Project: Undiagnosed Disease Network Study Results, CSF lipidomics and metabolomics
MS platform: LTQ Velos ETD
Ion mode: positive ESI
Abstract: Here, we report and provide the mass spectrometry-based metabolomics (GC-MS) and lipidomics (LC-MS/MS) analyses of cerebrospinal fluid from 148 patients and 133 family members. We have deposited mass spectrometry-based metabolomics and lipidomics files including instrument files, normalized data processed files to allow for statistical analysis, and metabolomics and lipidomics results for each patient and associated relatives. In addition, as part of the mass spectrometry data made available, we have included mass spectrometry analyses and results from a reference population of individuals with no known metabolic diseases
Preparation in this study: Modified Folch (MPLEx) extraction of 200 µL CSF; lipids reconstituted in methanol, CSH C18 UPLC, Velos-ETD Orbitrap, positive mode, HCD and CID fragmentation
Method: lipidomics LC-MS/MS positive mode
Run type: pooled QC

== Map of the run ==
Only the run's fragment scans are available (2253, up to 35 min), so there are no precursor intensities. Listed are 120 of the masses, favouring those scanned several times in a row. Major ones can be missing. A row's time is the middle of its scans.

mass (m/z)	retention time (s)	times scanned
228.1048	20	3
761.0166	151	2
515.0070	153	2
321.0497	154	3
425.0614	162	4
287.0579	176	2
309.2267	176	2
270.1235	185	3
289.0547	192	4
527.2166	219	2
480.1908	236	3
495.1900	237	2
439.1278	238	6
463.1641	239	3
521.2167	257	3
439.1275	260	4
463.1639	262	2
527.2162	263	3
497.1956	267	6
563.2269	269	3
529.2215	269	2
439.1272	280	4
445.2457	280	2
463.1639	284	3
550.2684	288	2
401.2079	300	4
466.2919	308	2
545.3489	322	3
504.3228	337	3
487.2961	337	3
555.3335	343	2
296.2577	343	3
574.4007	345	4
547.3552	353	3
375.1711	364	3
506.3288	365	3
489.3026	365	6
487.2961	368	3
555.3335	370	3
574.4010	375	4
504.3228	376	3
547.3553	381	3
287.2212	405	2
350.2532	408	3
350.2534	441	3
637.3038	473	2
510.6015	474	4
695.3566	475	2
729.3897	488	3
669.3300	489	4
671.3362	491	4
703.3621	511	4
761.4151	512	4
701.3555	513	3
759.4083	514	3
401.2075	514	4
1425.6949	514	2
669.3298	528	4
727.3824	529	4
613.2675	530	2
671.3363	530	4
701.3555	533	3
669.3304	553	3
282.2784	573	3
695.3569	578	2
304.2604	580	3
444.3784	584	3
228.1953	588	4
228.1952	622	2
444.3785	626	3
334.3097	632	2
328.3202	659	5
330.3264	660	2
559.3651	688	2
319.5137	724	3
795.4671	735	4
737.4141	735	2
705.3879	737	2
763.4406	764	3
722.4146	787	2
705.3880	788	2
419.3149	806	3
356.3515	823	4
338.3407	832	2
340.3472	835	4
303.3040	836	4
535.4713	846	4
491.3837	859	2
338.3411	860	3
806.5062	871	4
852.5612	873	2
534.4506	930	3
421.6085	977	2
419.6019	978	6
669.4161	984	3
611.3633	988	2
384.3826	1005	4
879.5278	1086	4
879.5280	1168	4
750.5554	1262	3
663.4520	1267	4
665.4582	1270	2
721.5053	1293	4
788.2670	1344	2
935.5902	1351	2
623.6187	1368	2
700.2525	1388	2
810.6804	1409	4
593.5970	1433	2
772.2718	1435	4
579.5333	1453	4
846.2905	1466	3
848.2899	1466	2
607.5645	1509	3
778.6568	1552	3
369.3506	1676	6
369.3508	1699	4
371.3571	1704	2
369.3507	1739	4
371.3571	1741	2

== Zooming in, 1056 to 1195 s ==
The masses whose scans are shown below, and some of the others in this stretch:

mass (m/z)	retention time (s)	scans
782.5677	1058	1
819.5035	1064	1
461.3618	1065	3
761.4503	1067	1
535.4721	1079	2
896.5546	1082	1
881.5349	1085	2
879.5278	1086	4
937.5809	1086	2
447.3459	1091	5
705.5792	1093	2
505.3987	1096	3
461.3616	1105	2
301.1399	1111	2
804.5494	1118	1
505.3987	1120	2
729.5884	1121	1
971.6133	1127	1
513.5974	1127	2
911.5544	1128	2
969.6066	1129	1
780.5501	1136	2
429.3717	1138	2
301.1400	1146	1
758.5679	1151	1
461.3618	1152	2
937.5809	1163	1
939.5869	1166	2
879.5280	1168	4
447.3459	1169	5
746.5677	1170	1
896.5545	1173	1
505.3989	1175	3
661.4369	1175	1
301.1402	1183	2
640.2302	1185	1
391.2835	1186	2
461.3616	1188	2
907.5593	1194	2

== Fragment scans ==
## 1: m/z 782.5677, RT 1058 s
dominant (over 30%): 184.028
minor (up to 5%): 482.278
Best ion formula, uncertain: C44H81NO8P+. Likely class: Glycerophospholipids.

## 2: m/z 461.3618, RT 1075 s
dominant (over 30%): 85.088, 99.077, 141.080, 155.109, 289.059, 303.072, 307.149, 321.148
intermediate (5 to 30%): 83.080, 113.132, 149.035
The ion is C29H49O4+. This scan alone may not settle the call. Much of the strong signal is not assigned to this ion.

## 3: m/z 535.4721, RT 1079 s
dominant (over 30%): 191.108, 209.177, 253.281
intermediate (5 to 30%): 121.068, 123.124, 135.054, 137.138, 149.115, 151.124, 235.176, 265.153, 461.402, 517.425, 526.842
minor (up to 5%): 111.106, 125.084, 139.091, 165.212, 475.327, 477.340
The ion is C34H63O4+. This scan alone may not settle the call.

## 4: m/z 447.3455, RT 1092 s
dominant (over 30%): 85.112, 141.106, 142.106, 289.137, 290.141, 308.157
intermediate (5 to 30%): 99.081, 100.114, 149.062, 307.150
Best ion formula, uncertain: C28H47O4+. Much of the strong signal is not assigned to this ion.

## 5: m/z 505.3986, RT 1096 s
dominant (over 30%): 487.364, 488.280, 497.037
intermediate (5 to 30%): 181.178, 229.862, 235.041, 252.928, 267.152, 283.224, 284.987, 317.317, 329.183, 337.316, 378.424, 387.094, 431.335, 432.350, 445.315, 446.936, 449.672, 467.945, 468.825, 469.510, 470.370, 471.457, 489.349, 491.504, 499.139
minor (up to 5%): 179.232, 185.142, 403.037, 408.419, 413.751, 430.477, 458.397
Best ion formula, uncertain: C30H53N2O4+. This scan alone may not settle the call.

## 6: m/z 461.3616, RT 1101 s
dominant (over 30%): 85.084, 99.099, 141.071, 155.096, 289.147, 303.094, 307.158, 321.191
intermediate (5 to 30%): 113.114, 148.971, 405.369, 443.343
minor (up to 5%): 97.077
The ion is C29H49O4+. This scan alone may not settle the call. Much of the strong signal is not assigned to this ion.

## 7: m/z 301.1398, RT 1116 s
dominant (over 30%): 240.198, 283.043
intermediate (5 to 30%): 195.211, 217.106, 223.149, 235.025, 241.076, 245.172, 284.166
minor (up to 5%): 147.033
The ion is C16H22NaO4+. Another ion of the same compound would help confirm this.

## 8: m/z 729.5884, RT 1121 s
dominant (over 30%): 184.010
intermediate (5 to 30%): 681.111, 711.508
The ion is C41H82N2O6P+. This scan alone may not settle the call.

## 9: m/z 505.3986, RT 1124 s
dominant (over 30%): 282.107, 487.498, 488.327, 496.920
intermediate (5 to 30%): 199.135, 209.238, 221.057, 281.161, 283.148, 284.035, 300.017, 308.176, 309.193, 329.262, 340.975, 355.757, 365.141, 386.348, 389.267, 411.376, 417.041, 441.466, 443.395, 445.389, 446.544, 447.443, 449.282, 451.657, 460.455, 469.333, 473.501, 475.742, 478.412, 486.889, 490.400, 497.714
Best ion formula, uncertain: C30H53N2O4+. This scan alone may not settle the call. Much of the strong signal is not assigned to this ion.

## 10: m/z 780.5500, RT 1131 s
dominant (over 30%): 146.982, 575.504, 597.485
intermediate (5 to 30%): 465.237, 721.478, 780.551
Likely formula C42H80NO8P ([M+Na]+, ion C42H80NNaO8P+). Likely class: Glycerophospholipids.

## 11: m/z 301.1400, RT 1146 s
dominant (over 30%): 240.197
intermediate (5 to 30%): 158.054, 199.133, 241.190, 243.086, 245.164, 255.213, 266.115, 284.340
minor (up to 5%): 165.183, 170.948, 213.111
The ion is C16H22NaO4+. Another ion of the same compound would help confirm this.

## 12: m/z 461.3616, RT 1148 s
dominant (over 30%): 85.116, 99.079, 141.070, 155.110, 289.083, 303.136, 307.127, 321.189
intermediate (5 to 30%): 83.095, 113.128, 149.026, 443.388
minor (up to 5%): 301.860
The ion is C29H49O4+. This scan alone may not settle the call. Much of the strong signal is not assigned to this ion.

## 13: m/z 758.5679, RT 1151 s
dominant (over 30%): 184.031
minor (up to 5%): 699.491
Tentatively the lipid PC O-34:3;O (C42H80NO8P, [M+H]+). Another ion of the same compound would help confirm this.

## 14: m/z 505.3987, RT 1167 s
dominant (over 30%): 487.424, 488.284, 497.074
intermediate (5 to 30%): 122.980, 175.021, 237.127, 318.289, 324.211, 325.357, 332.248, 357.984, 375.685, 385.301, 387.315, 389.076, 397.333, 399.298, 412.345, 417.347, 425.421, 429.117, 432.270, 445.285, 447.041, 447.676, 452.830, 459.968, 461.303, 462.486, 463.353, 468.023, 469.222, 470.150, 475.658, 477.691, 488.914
Best ion formula, uncertain: C30H53N2O4+. This scan alone may not settle the call. Much of the strong signal is not assigned to this ion.

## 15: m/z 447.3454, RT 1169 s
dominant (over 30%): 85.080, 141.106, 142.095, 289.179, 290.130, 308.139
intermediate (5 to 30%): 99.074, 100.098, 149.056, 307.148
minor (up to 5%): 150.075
Likely formula C28H46O4 ([M+H]+, ion C28H47O4+). Much of the strong signal is not assigned to this ion.

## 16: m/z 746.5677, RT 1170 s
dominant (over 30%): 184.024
Best ion formula, uncertain: C41H81NO8P+.

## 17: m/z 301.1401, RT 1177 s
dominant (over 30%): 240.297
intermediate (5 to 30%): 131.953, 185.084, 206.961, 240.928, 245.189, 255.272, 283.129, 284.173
The ion is C16H22NaO4+. Another ion of the same compound would help confirm this.

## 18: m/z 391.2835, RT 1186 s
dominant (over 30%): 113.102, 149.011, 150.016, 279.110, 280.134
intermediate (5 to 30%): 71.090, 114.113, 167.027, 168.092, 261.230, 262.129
Best ion formula, uncertain: C24H39O4+. This scan alone may not settle the call. Much of the strong signal is not assigned to this ion.

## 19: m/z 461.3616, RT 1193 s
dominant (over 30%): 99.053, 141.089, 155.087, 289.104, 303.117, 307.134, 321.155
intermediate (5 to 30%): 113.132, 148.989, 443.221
The ion is C29H49O4+. This scan alone may not settle the call. Much of the strong signal is not assigned to this ion.

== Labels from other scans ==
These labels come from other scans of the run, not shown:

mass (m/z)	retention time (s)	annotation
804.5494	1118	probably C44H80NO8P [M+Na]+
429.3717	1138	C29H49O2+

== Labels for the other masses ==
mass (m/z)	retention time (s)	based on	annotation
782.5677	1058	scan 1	tentatively C44H81NO8P+
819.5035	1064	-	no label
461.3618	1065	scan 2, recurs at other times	probably C29H49O4+ (the spectrum may be mixed) (perhaps background, or a peak's tail)
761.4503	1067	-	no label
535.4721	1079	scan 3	probably C34H63O4+
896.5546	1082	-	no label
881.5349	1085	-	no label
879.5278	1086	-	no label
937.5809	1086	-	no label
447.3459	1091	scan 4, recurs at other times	tentatively C28H47O4+ (the spectrum may be mixed) (perhaps background, or a peak's tail)
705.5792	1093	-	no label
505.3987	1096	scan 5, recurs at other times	tentatively C30H53N2O4+ (perhaps background, or a peak's tail)
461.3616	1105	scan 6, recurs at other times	probably C29H49O4+ (the spectrum may be mixed) (perhaps background, or a peak's tail)
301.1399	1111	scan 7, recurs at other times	probably C16H22NaO4+ (perhaps background, or a peak's tail)
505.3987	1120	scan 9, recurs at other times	tentatively C30H53N2O4+ (the spectrum may be mixed) (perhaps background, or a peak's tail)
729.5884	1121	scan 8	probably C41H82N2O6P+
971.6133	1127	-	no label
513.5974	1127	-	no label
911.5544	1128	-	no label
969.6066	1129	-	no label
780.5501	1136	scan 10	probably C42H80NO8P [M+Na]+
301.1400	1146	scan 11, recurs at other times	probably C16H22NaO4+ (perhaps background, or a peak's tail)
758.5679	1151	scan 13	tentatively PC O-34:3;O, C42H80NO8P [M+H]+
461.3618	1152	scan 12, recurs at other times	probably C29H49O4+ (the spectrum may be mixed) (perhaps background, or a peak's tail)
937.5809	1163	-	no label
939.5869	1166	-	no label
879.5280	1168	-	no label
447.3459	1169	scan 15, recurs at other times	probably C28H46O4 [M+H]+ (the spectrum may be mixed) (perhaps background, or a peak's tail)
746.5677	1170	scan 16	tentatively C41H81NO8P+
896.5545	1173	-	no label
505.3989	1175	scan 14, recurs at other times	tentatively C30H53N2O4+ (the spectrum may be mixed) (perhaps background, or a peak's tail)
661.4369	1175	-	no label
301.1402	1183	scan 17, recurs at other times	probably C16H22NaO4+ (perhaps background, or a peak's tail)
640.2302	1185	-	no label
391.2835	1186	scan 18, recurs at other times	tentatively C24H39O4+ (the spectrum may be mixed) (perhaps background, or a peak's tail)
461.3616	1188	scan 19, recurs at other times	probably C29H49O4+ (the spectrum may be mixed) (perhaps background, or a peak's tail)
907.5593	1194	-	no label